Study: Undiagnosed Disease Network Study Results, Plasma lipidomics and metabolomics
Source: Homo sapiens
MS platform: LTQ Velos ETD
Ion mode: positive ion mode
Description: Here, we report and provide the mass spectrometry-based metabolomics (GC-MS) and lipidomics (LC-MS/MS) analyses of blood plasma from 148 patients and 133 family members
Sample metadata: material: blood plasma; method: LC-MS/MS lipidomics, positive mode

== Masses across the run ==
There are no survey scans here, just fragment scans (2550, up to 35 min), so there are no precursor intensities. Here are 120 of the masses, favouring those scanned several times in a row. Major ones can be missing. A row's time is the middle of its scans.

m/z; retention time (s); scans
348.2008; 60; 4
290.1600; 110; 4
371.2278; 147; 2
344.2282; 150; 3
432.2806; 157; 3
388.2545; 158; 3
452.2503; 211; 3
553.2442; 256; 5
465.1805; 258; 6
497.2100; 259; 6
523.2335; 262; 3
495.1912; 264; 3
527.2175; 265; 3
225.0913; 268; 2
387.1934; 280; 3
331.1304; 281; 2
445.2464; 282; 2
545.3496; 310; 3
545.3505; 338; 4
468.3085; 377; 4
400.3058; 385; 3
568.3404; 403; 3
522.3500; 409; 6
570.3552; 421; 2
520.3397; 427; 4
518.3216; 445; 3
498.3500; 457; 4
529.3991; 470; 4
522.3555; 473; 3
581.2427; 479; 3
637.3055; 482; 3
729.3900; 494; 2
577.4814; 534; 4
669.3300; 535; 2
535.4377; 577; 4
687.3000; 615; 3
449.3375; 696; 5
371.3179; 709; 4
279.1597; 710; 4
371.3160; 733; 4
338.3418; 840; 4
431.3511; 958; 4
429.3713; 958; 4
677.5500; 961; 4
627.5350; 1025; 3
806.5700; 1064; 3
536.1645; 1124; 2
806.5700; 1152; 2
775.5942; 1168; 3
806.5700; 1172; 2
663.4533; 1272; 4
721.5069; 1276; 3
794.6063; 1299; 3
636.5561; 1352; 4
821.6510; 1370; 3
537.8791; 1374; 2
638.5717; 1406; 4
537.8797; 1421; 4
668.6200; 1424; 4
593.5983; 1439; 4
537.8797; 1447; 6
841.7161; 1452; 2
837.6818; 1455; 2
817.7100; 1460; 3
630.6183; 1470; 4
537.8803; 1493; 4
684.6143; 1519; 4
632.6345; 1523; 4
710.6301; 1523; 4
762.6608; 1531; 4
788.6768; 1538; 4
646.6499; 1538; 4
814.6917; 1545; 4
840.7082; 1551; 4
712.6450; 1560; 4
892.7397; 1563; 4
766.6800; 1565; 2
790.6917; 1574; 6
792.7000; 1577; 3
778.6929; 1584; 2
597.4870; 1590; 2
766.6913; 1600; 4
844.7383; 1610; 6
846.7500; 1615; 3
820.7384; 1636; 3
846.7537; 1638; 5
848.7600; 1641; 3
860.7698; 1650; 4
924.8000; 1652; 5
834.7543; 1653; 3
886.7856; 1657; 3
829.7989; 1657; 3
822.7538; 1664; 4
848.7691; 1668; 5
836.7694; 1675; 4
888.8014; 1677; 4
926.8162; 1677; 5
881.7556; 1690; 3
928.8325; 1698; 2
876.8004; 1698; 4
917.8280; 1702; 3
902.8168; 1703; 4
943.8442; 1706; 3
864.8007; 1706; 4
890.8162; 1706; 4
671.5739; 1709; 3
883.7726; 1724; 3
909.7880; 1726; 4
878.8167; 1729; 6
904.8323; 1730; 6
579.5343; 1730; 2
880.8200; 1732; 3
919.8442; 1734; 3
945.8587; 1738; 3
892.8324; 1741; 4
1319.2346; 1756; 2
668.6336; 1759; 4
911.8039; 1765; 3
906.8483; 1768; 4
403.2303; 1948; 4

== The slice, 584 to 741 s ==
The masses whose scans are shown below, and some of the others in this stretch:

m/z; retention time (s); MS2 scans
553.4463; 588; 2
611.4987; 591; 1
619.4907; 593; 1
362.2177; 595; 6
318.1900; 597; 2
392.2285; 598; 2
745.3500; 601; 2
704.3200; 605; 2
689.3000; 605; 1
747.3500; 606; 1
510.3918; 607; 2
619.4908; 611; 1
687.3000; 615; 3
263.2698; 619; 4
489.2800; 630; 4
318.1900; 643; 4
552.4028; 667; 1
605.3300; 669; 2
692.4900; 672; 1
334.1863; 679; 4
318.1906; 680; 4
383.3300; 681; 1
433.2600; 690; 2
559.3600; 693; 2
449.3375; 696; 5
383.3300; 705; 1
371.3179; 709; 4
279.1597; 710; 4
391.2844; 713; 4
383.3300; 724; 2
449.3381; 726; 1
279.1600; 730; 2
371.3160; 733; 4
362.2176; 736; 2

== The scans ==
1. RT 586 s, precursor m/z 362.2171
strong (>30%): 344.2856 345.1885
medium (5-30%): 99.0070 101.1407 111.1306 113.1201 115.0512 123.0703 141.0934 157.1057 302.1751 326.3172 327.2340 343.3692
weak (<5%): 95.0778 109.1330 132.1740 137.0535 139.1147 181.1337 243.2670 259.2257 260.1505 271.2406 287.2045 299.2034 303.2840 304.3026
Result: The ion is C17H32NO7+. This scan alone may not settle the call.

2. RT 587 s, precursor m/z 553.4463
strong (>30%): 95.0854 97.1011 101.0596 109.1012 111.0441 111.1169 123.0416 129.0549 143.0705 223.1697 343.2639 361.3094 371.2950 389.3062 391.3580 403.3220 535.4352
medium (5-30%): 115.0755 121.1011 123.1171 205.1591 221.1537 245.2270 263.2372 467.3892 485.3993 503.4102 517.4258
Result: Ion formula probably C33H61O6+. Confidence 0.54.
Peak formulas, by exact mass:
  m/z 535.4352 C33H59O5+ (H2O lost)
  m/z 517.4258 C33H57O4+ (2 H2O lost)
  m/z 503.4102 C32H55O4+
  m/z 485.3993 C32H53O3+
  m/z 467.3892 C32H51O2+
  m/z 391.3580 C26H47O2+
  m/z 361.3094 C24H41O2+
  m/z 263.2372 C18H31O+
  m/z 245.2270 C18H29+
  m/z 223.1697 C14H23O2+
  m/z 221.1537 C14H21O2+
  m/z 205.1591 C14H21O+
  m/z 143.0705 C7H11O3+
  m/z 129.0549 C6H9O3+
  m/z 123.1171 C9H15+
  m/z 121.1011 C9H13+
  m/z 115.0755 C6H11O2+
  m/z 111.1169 C8H15+
  m/z 111.0441 C6H7O2+
  m/z 109.1012 C8H13+
  m/z 101.0596 C5H9O2+
  m/z 97.1011 C7H13+
  m/z 95.0854 C7H11+

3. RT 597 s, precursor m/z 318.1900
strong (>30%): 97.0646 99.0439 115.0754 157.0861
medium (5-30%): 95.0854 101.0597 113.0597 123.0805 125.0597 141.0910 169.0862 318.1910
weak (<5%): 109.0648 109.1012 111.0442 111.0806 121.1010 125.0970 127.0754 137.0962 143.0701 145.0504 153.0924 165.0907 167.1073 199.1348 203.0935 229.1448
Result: Likely formula C15H24O6 ([M+NH4]+, ion C15H28NO6+). Confidence 0.93.
Peak formulas, by exact mass:
  m/z 318.1910 precursor
  m/z 169.0862 C9H13O3+
  m/z 157.0861 C8H13O3+
  m/z 145.0504 C6H9O4+
  m/z 141.0910 C8H13O2+
  m/z 125.0597 C7H9O2+
  m/z 123.0805 C8H11O+
  m/z 115.0754 C6H11O2+
  m/z 113.0597 C6H9O2+
  m/z 111.0442 C6H7O2+
  m/z 109.0648 C7H9O+
  m/z 101.0597 C5H9O2+
  m/z 99.0439 C5H7O2+
  m/z 97.0646 C6H9O+
  m/z 95.0854 C7H11+

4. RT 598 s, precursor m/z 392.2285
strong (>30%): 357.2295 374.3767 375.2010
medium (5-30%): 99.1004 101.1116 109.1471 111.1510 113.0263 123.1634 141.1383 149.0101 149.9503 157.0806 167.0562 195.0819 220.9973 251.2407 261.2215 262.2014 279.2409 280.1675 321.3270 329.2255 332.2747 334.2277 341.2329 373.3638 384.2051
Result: Precursor loses NH3 to 375.2010. Small ions: 141.1383 C8H17N2+. Formula: undetermined. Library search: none.

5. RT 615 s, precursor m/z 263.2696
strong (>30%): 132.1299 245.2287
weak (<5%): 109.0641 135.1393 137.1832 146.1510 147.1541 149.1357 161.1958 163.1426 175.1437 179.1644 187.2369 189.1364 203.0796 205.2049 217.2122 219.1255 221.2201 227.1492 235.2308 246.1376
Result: Ion formula probably C14H35N2O2+. This scan alone may not settle the call. Some main peaks are unassigned, so the spectrum may be mixed.

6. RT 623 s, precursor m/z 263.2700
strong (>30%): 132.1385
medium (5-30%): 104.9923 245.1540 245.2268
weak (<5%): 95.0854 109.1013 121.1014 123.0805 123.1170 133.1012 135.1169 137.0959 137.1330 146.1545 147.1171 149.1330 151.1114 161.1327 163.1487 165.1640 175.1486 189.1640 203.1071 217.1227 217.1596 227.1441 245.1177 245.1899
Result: Ion formula probably C14H35N2O2+. Confidence 0.74.
Peak formulas, by exact mass:
  m/z 132.1385 C7H18NO+
  m/z 109.1013 C8H13+

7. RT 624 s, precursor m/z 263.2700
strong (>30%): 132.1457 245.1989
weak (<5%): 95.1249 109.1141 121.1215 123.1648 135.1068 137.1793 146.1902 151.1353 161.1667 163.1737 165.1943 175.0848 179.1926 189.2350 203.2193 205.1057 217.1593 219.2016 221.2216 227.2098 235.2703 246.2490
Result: Ion formula probably C14H35N2O2+. This scan alone may not settle the call. Some main peaks are unassigned, so the spectrum may be mixed.

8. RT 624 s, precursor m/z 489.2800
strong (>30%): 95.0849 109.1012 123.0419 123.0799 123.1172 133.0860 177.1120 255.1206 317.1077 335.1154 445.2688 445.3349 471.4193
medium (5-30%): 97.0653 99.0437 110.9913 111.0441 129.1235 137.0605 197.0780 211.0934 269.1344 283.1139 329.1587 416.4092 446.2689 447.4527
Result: Small ions: 137.0605 C8H9O2+, 133.0860 C6H13O3+, 123.1172 C9H15+, 109.1012 C8H13+, 97.0653 C6H9O+, 95.0849 C7H11+. Formula: undetermined. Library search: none.

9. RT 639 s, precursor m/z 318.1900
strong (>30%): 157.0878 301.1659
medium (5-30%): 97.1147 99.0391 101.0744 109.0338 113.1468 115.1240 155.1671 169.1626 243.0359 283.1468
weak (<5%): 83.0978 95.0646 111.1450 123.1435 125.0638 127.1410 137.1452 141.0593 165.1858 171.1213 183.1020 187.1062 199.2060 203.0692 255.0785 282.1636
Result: The ion is C15H28NO6+. This scan alone may not settle the call. Confidence 0.97.
Peak formulas, by exact mass:
  m/z 301.1659 C15H25O6+ (NH3 lost)
  m/z 183.1020 C10H15O3+
  m/z 157.0878 C11H11N+•

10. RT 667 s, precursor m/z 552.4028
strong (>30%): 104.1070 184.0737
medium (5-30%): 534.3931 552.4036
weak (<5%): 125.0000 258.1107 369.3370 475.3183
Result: Level 3: LPC 20:0 | C28H58NO7P | [M+H]+.
Peak formulas, by exact mass:
  m/z 552.4036 precursor
  m/z 534.3931 C28H57NO6P+ (H2O lost)
  m/z 184.0737 C5H15NO4P+
  m/z 104.1070 C5H14NO+

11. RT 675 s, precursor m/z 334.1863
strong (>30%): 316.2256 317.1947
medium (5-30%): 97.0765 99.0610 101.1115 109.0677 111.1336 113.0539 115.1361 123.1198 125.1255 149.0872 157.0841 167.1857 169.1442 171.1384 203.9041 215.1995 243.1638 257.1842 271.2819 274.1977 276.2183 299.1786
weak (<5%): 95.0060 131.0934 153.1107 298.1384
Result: Small ions: 171.1384 C10H19O2+, 169.1442 C8H17N4+, 97.0765 C5H9N2+. Formula: undetermined. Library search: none.

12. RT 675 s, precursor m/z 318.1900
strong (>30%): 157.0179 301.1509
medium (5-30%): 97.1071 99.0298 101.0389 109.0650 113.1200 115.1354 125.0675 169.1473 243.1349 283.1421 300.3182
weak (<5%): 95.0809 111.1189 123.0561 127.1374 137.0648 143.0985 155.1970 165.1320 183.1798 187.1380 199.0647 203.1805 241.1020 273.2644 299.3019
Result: The ion is C15H28NO6+. This scan alone may not settle the call.

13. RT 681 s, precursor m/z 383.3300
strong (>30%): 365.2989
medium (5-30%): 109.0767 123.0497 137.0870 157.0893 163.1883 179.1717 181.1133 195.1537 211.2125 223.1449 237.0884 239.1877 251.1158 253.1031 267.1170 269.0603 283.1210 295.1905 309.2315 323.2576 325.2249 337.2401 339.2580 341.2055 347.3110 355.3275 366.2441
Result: Ion formula probably C27H43O+. This scan alone may not settle the call.

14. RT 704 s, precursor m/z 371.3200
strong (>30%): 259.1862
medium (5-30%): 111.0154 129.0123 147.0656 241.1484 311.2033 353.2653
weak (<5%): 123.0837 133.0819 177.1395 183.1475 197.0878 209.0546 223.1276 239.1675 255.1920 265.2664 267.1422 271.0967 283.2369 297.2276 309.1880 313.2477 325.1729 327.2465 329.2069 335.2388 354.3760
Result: Likely siloxane background ion. This scan alone may not settle the call. Confidence 0.93.

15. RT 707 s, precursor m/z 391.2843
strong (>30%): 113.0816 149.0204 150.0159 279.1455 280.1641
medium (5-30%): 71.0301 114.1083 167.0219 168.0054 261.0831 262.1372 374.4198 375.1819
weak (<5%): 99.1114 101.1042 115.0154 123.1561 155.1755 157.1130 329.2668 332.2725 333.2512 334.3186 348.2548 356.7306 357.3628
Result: Ion formula probably C24H39O4+. Some main peaks are unassigned, so the spectrum may be mixed.

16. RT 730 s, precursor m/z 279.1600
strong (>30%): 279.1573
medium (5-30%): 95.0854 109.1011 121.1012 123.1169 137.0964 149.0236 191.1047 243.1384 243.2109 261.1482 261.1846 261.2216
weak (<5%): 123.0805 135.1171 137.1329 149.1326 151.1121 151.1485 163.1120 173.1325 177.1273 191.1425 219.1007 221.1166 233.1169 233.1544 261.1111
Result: Likely formula C16H22O4 ([M+H]+, ion C16H23O4+). This scan alone may not settle the call. Confidence 0.71.
Peak formulas, by exact mass:
  m/z 279.1573 precursor
  m/z 261.1482 C16H21O3+ (H2O lost)
  m/z 243.1384 C16H19O2+ (2 H2O lost)
  m/z 233.1544 C15H21O2+ (CH2O2 lost)
  m/z 233.1169 C14H17O3+ (C2H6O lost)
  m/z 221.1166 C13H17O3+ (C3H6O lost)
  m/z 219.1007 C13H15O3+ (C3H8O lost)
  m/z 191.1425 C13H19O+ (C3H4O3 lost)
  m/z 177.1273 C12H17O+
  m/z 173.1325 C13H17+
  m/z 163.1120 C11H15O+
  m/z 151.1485 C11H19+
  m/z 151.1121 C10H15O+
  m/z 149.1326 C11H17+
  m/z 149.0236 C8H5O3+
  m/z 137.1329 C10H17+
  m/z 137.0964 C9H13O+
  m/z 135.1171 C10H15+
  m/z 123.1169 C9H15+
  m/z 123.0805 C8H11O+
  m/z 121.1012 C9H13+
  m/z 109.1011 C8H13+
  m/z 95.0854 C7H11+

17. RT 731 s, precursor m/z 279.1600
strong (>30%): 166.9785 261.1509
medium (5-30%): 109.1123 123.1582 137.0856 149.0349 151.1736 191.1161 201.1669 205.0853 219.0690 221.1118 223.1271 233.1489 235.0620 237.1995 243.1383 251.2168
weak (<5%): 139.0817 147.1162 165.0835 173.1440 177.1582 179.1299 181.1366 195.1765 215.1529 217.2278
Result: Ion formula probably C16H23O4+. This scan alone may not settle the call.

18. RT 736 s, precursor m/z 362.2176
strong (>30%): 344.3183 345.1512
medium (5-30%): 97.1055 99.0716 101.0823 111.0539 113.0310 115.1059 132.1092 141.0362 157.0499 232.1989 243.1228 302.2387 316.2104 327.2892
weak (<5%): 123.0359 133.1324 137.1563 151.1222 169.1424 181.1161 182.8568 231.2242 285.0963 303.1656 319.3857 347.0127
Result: The ion is C17H32NO7+. This scan alone may not settle the call.

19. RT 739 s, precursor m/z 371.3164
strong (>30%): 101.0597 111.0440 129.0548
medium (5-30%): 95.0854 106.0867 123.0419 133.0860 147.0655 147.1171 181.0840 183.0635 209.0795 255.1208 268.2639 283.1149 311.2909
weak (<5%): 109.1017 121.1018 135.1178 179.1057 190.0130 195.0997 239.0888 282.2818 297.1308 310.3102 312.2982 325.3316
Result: [M+H]+ of C22H42O4; best candidate, uncertain: Di(2-ethylhexyl) adipate, CCCCC(CC)COC(=O)CCCCC(=O)OCC(CC)CCCC. Confidence 0.67.
Peak formulas, by exact mass:
  m/z 147.1171 C11H15+
  m/z 147.0655 C6H11O4+
  m/z 129.0548 C6H9O3+
  m/z 111.0440 C6H7O2+
  m/z 109.1017 C8H13+
  m/z 101.0597 C5H9O2+
  m/z 95.0854 C7H11+
Chance of each structure for C22H42O4 [M+H]+:
  0.67 Di(2-ethylhexyl) adipate, CCCCC(CC)COC(=O)CCCCC(=O)OCC(CC)CCCC
  0.11 Dioctyl adipate, CCCCCCCCOC(=O)CCCCC(=O)OCCCCCCCC
  0.22 none of these

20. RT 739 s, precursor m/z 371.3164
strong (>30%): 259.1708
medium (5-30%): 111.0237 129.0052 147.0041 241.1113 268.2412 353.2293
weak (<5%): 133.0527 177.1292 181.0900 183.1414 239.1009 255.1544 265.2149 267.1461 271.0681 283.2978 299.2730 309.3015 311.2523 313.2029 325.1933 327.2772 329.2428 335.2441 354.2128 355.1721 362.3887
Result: The ion is C22H43O4+. This scan alone may not settle the call. Some main peaks are unassigned, so the spectrum may be mixed.

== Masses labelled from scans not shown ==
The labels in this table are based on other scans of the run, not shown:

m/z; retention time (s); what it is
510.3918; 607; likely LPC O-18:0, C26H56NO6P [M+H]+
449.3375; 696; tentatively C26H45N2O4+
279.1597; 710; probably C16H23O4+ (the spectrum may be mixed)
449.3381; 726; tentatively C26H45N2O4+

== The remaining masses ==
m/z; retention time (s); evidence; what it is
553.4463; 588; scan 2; tentatively C33H61O6+
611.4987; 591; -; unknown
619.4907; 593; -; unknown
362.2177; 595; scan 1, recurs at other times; probably C17H32NO7+ (perhaps background, or a peak's tail)
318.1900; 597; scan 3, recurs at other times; probably C15H24O6 [M+NH4]+ (perhaps background, or a peak's tail)
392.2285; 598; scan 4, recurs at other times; unknown (perhaps background, or a peak's tail)
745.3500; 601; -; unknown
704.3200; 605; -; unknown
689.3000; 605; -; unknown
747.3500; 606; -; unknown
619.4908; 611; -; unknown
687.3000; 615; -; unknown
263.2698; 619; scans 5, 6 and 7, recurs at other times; tentatively C14H35N2O2+ (the spectrum may be mixed) (perhaps background, or a peak's tail)
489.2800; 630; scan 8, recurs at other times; unknown (perhaps background, or a peak's tail)
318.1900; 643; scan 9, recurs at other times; probably C15H28NO6+ (perhaps background, or a peak's tail)
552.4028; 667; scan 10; LPC 20:0, C28H58NO7P [M+H]+
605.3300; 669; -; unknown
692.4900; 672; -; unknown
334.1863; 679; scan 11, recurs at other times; unknown (perhaps background, or a peak's tail)
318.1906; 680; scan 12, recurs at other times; probably C15H28NO6+ (perhaps background, or a peak's tail)
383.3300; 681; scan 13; tentatively C27H43O+
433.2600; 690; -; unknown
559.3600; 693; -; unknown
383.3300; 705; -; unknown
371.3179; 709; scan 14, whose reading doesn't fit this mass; unknown
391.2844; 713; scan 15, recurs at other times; tentatively C24H39O4+ (the spectrum may be mixed) (perhaps background, or a peak's tail)
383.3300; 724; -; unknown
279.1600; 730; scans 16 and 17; probably C16H22O4 [M+H]+
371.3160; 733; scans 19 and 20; tentatively Di(2-ethylhexyl) adipate, C22H42O4 [M+H]+, usually a lab contaminant
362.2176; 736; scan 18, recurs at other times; probably C17H32NO7+ (perhaps background, or a peak's tail)